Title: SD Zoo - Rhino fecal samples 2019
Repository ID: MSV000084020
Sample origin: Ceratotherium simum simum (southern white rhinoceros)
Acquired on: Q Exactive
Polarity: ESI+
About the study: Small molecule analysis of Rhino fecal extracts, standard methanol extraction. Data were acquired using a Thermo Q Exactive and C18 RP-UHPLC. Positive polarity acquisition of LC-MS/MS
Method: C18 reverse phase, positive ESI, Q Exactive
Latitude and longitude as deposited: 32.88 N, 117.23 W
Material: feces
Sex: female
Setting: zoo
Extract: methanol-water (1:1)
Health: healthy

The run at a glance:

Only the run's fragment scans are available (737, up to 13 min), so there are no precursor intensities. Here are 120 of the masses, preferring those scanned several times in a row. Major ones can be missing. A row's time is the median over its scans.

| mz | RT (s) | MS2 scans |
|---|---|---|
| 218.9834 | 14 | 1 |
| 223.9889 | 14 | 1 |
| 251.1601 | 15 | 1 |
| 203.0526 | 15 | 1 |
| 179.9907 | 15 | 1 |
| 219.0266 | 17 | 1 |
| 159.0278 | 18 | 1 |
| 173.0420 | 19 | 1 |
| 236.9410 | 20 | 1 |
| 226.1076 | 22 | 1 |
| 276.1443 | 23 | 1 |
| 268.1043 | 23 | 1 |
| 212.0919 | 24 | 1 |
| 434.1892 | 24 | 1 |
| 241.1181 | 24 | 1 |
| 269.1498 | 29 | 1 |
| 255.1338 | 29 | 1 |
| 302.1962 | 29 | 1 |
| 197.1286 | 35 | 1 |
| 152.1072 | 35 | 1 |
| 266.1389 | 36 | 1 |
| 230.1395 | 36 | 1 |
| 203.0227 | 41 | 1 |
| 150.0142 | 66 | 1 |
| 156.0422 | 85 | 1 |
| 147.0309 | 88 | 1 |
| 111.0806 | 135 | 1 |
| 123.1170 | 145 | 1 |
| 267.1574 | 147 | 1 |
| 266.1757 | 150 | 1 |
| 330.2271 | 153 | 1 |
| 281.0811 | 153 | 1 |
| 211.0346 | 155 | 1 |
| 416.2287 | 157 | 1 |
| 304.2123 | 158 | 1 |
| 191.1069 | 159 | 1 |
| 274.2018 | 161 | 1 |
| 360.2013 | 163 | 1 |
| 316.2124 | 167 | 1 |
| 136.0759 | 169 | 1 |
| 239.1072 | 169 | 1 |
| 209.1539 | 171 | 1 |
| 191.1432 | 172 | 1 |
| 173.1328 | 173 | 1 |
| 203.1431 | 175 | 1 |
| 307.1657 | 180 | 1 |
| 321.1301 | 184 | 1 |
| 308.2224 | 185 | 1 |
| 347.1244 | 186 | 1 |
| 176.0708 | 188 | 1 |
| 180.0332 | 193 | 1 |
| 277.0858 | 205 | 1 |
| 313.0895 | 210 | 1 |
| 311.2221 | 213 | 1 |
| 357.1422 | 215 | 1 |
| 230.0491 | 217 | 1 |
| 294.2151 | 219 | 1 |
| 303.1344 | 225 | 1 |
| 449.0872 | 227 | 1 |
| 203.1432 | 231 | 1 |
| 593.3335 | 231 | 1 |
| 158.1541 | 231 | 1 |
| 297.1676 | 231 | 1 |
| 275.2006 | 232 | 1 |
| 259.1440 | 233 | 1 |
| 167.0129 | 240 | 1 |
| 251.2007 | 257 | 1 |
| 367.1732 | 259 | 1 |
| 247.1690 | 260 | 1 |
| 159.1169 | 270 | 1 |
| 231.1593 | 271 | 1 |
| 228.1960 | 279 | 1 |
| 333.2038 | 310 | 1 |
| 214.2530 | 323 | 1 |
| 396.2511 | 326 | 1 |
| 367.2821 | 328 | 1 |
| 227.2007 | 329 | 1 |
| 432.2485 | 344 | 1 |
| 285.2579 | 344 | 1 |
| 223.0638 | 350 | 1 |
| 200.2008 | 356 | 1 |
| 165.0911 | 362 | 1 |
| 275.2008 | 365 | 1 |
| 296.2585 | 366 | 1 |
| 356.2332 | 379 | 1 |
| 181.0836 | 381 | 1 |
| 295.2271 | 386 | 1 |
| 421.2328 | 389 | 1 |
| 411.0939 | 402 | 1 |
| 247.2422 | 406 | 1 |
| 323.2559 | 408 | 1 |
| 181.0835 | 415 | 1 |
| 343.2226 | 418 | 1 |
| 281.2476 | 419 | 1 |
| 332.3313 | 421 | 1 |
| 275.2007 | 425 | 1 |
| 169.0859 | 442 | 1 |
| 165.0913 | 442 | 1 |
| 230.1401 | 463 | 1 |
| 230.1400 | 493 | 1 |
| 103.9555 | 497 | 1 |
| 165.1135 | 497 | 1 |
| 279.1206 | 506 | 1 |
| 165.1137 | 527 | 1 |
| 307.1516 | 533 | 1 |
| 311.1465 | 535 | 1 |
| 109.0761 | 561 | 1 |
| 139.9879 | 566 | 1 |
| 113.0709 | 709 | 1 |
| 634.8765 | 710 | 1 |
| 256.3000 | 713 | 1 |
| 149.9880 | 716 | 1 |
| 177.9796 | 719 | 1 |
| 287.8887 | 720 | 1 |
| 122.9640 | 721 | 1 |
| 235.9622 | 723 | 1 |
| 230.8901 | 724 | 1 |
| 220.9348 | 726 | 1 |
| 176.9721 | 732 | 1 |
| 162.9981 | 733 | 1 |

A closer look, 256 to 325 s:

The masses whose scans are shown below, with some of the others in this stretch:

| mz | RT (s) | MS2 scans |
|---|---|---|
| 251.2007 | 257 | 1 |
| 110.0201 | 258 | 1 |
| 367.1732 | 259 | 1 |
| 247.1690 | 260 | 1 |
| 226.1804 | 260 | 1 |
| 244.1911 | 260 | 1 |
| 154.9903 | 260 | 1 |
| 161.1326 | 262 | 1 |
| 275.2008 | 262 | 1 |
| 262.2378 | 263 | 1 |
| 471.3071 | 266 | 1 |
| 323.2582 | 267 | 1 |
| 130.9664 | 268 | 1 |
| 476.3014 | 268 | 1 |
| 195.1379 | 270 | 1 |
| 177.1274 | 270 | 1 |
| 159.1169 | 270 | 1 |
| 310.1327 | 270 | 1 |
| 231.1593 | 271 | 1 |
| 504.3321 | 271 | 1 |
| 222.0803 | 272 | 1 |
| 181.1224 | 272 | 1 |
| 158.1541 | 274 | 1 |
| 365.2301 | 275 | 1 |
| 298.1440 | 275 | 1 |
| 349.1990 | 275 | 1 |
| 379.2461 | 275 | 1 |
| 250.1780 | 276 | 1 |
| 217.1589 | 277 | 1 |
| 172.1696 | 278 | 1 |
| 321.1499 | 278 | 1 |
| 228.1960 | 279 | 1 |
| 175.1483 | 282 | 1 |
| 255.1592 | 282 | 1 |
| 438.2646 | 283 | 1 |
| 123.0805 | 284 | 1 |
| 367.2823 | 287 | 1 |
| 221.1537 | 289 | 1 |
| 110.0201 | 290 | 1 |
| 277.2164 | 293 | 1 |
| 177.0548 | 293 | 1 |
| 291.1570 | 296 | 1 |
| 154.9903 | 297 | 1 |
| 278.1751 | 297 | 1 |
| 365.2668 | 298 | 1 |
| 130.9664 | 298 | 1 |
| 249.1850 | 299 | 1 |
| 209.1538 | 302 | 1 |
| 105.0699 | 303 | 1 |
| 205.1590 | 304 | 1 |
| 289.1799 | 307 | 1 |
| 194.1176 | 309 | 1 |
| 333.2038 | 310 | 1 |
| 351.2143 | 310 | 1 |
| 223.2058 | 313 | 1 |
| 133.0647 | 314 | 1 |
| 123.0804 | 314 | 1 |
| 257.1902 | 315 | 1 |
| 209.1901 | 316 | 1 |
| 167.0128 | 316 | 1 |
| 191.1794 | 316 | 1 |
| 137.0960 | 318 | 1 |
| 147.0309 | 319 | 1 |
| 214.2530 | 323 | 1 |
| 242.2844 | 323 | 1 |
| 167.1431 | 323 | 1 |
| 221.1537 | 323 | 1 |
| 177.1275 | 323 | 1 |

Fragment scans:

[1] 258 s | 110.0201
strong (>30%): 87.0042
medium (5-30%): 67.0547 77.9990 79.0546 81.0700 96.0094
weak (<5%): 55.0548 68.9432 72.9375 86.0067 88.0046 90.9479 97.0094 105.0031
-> Formula: undetermined. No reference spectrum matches.

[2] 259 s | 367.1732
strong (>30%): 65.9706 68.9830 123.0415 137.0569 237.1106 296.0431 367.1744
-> Best ion formula, uncertain: C17H28NaO7+. This ion alone may not settle the call. Confidence 0.56.
Fragment ions: 367.1744 C17H28NaO7+ (precursor) | 237.1106 C11H18NaO4+ | 137.0569 C6H10NaO2+ | 123.0415 C5H8NaO2+

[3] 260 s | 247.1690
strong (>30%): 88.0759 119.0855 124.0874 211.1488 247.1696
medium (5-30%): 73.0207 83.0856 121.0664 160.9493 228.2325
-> The ion is C16H23O2+. This scan alone may not settle the call.

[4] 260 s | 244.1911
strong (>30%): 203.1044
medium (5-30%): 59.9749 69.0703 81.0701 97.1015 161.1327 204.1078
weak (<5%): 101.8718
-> Best ion formula, uncertain: C13H26NO3+. This ion alone may not settle the call. Some main peaks are unassigned, so the spectrum may be mixed.

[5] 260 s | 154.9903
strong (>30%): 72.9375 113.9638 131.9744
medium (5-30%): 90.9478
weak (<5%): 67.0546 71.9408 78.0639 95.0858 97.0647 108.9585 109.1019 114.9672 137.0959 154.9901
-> Likely inorganic or metal-containing ion. Confidence 0.80.

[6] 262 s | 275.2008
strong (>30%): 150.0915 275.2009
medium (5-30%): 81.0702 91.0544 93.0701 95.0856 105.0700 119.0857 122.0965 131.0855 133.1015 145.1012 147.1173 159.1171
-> The ion is C18H27O2+. Confidence 1.00.
Fragment ions: 275.2009 C18H27O2+ (precursor) | 159.1171 C12H15+ | 147.1173 C11H15+ | 145.1012 C11H13+ | 133.1015 C10H13+ | 131.0855 C10H11+ | 119.0857 C9H11+ | 105.0700 C8H9+ | 95.0856 C7H11+ | 93.0701 C7H9+ | 91.0544 C7H7+ | 81.0702 C6H9+

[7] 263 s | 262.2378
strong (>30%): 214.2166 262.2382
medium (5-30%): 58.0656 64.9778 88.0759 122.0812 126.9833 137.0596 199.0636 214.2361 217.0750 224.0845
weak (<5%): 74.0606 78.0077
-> Best ion formula, uncertain: C14H32NO3+. Confidence 0.70.
Ranked candidates for C14H32NO3 [M]+: 11% CCCCCCCCCC[N+](CO)(CO)CCO (in silico) | 6% CCCCCCCCCC[N+](O)(CCO)CCO (in silico) | 83% other
Fragment ions: 262.2382 C14H32NO3+ (precursor) | 214.2166 C13H28NO+ (loss of CH4O2) | 122.0812 C4H12NO3+ | 88.0759 C4H10NO+ | 74.0606 C3H8NO+ | 58.0656 C3H8N+

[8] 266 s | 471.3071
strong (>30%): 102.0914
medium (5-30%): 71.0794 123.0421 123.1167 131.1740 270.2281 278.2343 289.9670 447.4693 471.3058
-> C24H43N2O7+; most likely C24H42N2O7 as [M+H]+. No structure assigned. This scan alone may not settle the call. Confidence 0.74.
Fragment ions: 471.3058 C24H43N2O7+ (precursor) | 123.1167 C9H15+ | 102.0914 C5H12NO+

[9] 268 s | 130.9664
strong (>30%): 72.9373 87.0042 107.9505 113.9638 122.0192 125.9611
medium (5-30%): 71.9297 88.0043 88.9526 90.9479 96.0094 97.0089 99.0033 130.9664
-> Likely iron adduct ion: FeC2H5NO2+. Confidence 0.97.

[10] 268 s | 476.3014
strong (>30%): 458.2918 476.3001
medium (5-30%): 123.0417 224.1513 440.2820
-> Best ion formula, uncertain: C27H42NO6+. Confidence 0.89.
Fragment ions: 476.3001 C27H42NO6+ (precursor) | 458.2918 C27H40NO5+ (loss of H2O)

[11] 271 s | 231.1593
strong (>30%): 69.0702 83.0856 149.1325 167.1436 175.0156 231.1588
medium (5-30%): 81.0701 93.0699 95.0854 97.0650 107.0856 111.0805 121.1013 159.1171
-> C12H23O4+; most likely C12H22O4 as [M+H]+. No structure assigned. Confidence 0.97. Class: Fatty Acyls.
Fragment ions: 231.1588 C12H23O4+ (precursor) | 167.1436 C11H19O+ (loss of CH2O2 + H2O) | 159.1171 C12H15+ | 149.1325 C11H17+ | 121.1013 C9H13+ | 111.0805 C7H11O+ | 107.0856 C8H11+ | 97.0650 C6H9O+ | 95.0854 C7H11+ | 93.0699 C7H9+ | 83.0856 C6H11+ | 81.0701 C6H9+ | 69.0702 C5H9+

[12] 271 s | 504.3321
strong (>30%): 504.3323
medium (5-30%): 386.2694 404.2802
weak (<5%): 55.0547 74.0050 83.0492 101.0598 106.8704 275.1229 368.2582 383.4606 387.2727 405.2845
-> C29H46NO6+; most likely C29H45NO6 as [M+H]+. No structure assigned. Confidence 0.76.
Fragment ions: 504.3323 C29H46NO6+ (precursor) | 404.2802 C24H38NO4+ | 386.2694 C24H36NO3+ | 368.2582 C24H34NO2+ | 101.0598 C5H9O2+ | 83.0492 C5H7O+ | 55.0547 C4H7+

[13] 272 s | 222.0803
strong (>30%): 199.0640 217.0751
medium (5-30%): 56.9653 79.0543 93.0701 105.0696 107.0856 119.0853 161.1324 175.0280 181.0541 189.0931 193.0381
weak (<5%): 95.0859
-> Likely calcium adduct ion: CaC10H16NO2+. Confidence 0.53.

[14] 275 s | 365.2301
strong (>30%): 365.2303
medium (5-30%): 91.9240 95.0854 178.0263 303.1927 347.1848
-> Best ion formula, uncertain: C19H34NaO5+. This scan alone may not settle the call.

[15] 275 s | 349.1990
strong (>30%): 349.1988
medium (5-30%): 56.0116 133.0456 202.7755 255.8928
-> Best ion formula, uncertain: C18H30NaO5+. This scan alone may not settle the call.

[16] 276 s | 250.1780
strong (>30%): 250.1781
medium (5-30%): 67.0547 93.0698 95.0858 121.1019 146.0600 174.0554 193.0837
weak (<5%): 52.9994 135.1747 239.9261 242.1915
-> The ion is C13H25NNaO2+. This ion alone may not settle the call.

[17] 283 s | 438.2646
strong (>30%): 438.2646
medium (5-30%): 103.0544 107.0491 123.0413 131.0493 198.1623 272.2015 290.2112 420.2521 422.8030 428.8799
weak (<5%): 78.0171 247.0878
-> Best ion formula, uncertain: C27H36NO4+. Confidence 0.72.
Fragment ions: 438.2646 C27H36NO4+ (precursor) | 290.2112 C18H28NO2+ | 272.2015 C18H26NO+ | 131.0493 C9H7O+ | 107.0491 C7H7O+ | 103.0544 C8H7+

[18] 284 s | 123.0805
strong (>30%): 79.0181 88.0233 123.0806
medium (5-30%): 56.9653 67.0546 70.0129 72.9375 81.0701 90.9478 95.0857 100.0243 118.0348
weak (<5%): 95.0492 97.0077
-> C8H11O+; most likely C8H10O as [M+H]+. No structure assigned.

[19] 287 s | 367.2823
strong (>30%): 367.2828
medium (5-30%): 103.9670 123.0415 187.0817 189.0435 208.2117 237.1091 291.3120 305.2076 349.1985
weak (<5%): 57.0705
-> Best ion formula, uncertain: C20H40NaO4+. This scan alone may not settle the call.

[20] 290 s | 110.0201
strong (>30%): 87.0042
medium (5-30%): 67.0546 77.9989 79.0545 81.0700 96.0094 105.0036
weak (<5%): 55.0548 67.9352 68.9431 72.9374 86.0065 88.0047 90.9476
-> Formula: undetermined. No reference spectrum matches.

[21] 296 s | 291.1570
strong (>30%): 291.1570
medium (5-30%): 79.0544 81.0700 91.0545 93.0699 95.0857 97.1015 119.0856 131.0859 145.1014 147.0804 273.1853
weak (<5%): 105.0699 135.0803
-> C15H24NaO4+; most likely C15H24O4 as [M+Na]+. No structure assigned. Confidence 0.76.
Fragment ions: 291.1570 C15H24NaO4+ (precursor) | 147.0804 C10H11O+ | 145.1014 C11H13+ | 135.0803 C9H11O+ | 131.0859 C10H11+ | 119.0856 C9H11+ | 105.0699 C8H9+ | 97.1015 C7H13+ | 95.0857 C7H11+ | 93.0699 C7H9+ | 91.0545 C7H7+ | 81.0700 C6H9+ | 79.0544 C6H7+

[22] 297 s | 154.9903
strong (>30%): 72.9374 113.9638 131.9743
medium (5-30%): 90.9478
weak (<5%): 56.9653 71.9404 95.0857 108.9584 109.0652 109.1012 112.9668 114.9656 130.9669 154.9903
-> Likely inorganic or metal-containing ion. Confidence 0.80.

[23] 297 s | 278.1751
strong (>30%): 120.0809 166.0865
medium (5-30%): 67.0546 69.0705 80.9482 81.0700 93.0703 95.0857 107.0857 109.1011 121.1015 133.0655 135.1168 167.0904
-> [M+H]+ of C16H23NO3; best candidate, uncertain: Phe-C7:0, CCCCCCC(=O)NC(Cc1ccccc1)C(=O)O. Confidence 0.59. Class: Carboxylic acids and derivatives.
Ranked candidates for C16H23NO3 [M+H]+: 59% Phe-C7:0, CCCCCCC(=O)NC(Cc1ccccc1)C(=O)O | 41% other
Fragment ions: 166.0865 C9H12NO2+ | 135.1168 C10H15+ | 133.0655 C9H9O+ | 121.1015 C9H13+ | 120.0809 C8H10N+ | 109.1011 C8H13+ | 107.0857 C8H11+ | 95.0857 C7H11+ | 93.0703 C7H9+ | 81.0700 C6H9+ | 69.0705 C5H9+ | 67.0546 C5H7+

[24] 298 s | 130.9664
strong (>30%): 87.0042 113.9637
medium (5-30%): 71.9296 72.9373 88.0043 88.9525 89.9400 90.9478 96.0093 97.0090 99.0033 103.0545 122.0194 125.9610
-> Likely iron adduct ion: FeC2H5NO2+. Confidence 0.97.

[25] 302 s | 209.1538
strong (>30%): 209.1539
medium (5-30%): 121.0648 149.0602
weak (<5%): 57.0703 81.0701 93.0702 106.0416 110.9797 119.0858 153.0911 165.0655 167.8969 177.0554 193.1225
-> C13H21O2+; most likely C13H20O2 as [M+H]+. No structure assigned. Confidence 0.85.
Fragment ions: 209.1539 C13H21O2+ (precursor) | 193.1225 C12H17O2+ (loss of CH4) | 153.0911 C9H13O2+ (loss of C4H8) | 121.0648 C8H9O+ (loss of C5H12O) | 119.0858 C9H11+ (loss of C4H10O2) | 106.0416 C7H6O+• | 93.0702 C7H9+ | 81.0701 C6H9+ | 57.0703 C4H9+

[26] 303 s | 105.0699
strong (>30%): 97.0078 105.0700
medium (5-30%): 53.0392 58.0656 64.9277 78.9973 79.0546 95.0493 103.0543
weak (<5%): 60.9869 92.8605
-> The ion is C8H9+.

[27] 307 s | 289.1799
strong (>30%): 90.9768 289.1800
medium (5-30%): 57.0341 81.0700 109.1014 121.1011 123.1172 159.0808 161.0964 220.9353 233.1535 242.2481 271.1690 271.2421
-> Best ion formula, uncertain: C18H25O3+. Confidence 0.59.
Fragment ions: 289.1800 C18H25O3+ (precursor) | 271.1690 C18H23O2+ (loss of H2O) | 233.1535 C15H21O2+ (loss of C3H4O) | 161.0964 C11H13O+ | 159.0808 C11H11O+ | 123.1172 C9H15+ | 121.1011 C9H13+ | 109.1014 C8H13+ | 81.0700 C6H9+ | 57.0341 C3H5O+

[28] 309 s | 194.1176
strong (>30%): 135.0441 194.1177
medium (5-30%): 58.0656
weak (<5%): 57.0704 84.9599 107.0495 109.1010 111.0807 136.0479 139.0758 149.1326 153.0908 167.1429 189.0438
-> [M]+ of C11H16NO2; best candidate, uncertain: (4-carboxyphenyl)methyl-trimethylazanium, C[N+](C)(C)Cc1ccc(C(=O)O)cc1. Confidence 0.55.
Ranked candidates for C11H16NO2 [M]+: 55% (4-carboxyphenyl)methyl-trimethylazanium, C[N+](C)(C)Cc1ccc(C(=O)O)cc1 | 6% (3-carboxyphenyl)methyl-trimethylazanium, C[N+](C)(C)Cc1cccc(C(=O)O)c1 | 39% other
Fragment ions: 194.1177 C11H16NO2+ (precursor) | 135.0441 C8H7O2+ (loss of C3H9N) | 111.0807 C7H11O+ (loss of C4H5NO) | 107.0495 C7H7O+ (loss of C4H9NO) | 58.0656 C3H8N+ | 57.0704 C4H9+

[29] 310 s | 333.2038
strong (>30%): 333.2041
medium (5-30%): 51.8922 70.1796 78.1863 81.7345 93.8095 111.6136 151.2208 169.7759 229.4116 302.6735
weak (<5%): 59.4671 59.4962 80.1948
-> Best ion formula, uncertain: C18H30NaO4+. This scan alone may not settle the call.

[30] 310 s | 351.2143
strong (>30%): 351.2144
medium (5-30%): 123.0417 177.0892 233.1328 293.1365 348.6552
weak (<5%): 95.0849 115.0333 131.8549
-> Best ion formula, uncertain: C18H32NaO5+. This ion alone may not settle the call. Confidence 0.64.
Fragment ions: 351.2144 C18H32NaO5+ (precursor) | 293.1365 C14H22NaO5+ (loss of C4H10) | 177.0892 C9H14NaO2+ | 123.0417 C5H8NaO2+ | 95.0849 C7H11+

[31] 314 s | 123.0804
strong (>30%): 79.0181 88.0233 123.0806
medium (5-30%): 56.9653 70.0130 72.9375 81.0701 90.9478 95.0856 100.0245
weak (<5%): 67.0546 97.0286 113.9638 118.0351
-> C8H11O+; most likely C8H10O as [M+H]+. No structure assigned.

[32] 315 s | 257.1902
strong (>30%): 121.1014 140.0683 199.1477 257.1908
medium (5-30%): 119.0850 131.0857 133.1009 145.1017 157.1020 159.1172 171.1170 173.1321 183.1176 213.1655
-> The ion is C18H25O+. Confidence 1.00. Class: Prenol lipids.
Ranked candidates for C18H26O2 [M+H-H2O]+: 15% CC(=O)C=CC=C(C)C=CC1=C(C)C(O)CCC1(C)C | 11% CC(=O)C=CC=C(C)C=CC1C(C)=CC(O)CC1(C)C | 74% other
Fragment ions: 257.1908 C18H25O+ (precursor) | 199.1477 C15H19+ (loss of C3H6O) | 183.1176 C14H15+ (loss of C4H10O) | 173.1321 C13H17+ (loss of C5H8O) | 171.1170 C13H15+ (loss of C5H10O) | 159.1172 C12H15+ (loss of C6H10O) | 157.1020 C12H13+ | 145.1017 C11H13+ | 133.1009 C10H13+ | 131.0857 C10H11+ | 121.1014 C9H13+ | 119.0850 C9H11+

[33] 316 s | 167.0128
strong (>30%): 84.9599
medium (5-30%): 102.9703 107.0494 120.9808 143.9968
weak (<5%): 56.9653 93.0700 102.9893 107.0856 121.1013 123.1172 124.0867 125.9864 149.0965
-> Likely inorganic or metal-containing ion. Confidence 0.80.

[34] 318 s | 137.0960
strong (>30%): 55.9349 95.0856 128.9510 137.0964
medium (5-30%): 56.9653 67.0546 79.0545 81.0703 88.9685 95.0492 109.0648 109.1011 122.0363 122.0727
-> The ion is C9H13O+. Confidence 1.00.
Fragment ions: 137.0964 C9H13O+ (precursor) | 122.0727 C8H10O+• | 109.1011 C8H13+ (loss of CO) | 109.0648 C7H9O+ (loss of C2H4) | 95.0856 C7H11+ (loss of C2H2O) | 95.0492 C6H7O+ (loss of C3H6) | 81.0703 C6H9+ (loss of C3H4O) | 79.0545 C6H7+ (loss of C3H6O) | 67.0546 C5H7+ (loss of C4H6O)

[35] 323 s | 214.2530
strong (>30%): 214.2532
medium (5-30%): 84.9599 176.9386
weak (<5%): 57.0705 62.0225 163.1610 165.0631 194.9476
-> Best ion formula, uncertain: C14H32N+.

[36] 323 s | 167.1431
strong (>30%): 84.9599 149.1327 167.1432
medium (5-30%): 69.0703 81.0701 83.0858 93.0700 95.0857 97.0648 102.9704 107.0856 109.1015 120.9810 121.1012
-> The ion is C11H19O+. Confidence 1.00.
Fragment ions: 167.1432 C11H19O+ (precursor) | 149.1327 C11H17+ (loss of H2O) | 121.1012 C9H13+ (loss of C2H6O) | 109.1015 C8H13+ (loss of C3H6O) | 107.0856 C8H11+ (loss of C3H8O) | 97.0648 C6H9O+ (loss of C5H10) | 95.0857 C7H11+ (loss of C4H8O) | 93.0700 C7H9+ (loss of C4H10O) | 83.0858 C6H11+ (loss of C5H8O) | 81.0701 C6H9+ (loss of C5H10O) | 69.0703 C5H9+ (loss of C6H10O)

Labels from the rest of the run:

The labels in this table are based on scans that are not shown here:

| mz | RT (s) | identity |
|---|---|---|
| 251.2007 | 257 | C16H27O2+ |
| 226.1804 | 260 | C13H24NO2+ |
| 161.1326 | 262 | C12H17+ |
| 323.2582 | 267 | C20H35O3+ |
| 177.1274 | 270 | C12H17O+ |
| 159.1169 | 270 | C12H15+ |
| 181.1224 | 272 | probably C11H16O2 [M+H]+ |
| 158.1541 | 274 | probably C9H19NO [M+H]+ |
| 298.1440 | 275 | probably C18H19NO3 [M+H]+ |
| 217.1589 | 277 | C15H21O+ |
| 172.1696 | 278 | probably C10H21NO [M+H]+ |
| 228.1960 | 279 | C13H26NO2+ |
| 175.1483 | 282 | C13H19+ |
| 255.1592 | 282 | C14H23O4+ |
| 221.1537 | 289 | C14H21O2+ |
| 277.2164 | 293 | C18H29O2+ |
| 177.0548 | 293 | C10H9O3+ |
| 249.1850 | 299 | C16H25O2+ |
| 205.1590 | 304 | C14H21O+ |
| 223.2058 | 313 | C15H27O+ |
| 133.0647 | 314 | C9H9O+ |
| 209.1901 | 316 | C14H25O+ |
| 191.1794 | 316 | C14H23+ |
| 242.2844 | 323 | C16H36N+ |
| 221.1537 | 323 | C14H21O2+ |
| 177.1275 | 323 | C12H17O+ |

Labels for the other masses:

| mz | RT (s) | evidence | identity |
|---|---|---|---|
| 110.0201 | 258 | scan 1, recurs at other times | unknown (perhaps background, or a peak's tail) |
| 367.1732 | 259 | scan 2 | tentatively C17H28NaO7+ |
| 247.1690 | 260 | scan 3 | probably C16H23O2+ |
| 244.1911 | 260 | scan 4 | tentatively C13H26NO3+ (the spectrum may be mixed) |
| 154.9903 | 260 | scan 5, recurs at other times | probably an inorganic or metal-containing ion (perhaps background, or a peak's tail) |
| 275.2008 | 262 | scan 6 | C18H27O2+ |
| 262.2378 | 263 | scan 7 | tentatively C14H32NO3+ |
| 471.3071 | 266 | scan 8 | probably C24H42N2O7 [M+H]+ |
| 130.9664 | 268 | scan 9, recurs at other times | probably an iron adduct ion (perhaps background, or a peak's tail) |
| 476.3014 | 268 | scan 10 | tentatively C27H42NO6+ |
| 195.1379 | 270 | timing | probably [M+H-2H2O]+ of the molecule that gives 231.1593 (C12H22O4) |
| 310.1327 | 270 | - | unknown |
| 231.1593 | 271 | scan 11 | probably C12H22O4 [M+H]+ |
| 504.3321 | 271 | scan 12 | probably C29H45NO6 [M+H]+ |
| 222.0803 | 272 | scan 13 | probably a calcium adduct ion |
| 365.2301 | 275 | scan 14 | tentatively C19H34NaO5+ |
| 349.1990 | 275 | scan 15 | tentatively C18H30NaO5+ |
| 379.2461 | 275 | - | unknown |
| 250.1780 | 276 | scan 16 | probably C13H25NNaO2+ |
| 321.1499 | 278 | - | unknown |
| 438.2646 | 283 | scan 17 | tentatively C27H36NO4+ |
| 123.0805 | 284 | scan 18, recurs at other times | probably C8H10O [M+H]+ (perhaps background, or a peak's tail) |
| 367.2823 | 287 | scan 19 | tentatively C20H40NaO4+ |
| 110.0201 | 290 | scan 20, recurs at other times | unknown (perhaps background, or a peak's tail) |
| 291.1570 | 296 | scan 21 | probably C15H24O4 [M+Na]+ |
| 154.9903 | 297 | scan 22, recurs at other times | probably an inorganic or metal-containing ion (perhaps background, or a peak's tail) |
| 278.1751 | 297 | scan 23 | tentatively Phe-C7:0, C16H23NO3 [M+H]+ |
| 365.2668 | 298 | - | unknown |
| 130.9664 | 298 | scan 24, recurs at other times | probably an iron adduct ion (perhaps background, or a peak's tail) |
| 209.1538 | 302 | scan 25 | probably C13H20O2 [M+H]+ |
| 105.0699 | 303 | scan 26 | probably C8H9+ |
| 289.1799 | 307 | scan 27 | tentatively C18H25O3+ |
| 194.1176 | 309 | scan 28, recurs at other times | tentatively (4-carboxyphenyl)methyl-trimethylazanium, C11H16NO2 [M]+, usually a lab contaminant (perhaps background, or a peak's tail) |
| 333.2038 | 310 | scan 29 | tentatively C18H30NaO4+ |
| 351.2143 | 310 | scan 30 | tentatively C18H32NaO5+ |
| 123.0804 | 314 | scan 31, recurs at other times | probably C8H10O [M+H]+ (perhaps background, or a peak's tail) |
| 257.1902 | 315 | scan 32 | C18H25O+ |
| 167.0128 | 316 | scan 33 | probably an inorganic or metal-containing ion |
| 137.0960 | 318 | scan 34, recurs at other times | C9H13O+ (perhaps background, or a peak's tail) |
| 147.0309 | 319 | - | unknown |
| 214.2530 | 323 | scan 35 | tentatively C14H32N+ |
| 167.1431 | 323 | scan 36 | C11H19O+ |

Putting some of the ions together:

- At 271 s, 2 masses probably come from one molecule, C12H22O4: 231.1593 [M+H]+ and 195.1379 [M+H-2H2O]+.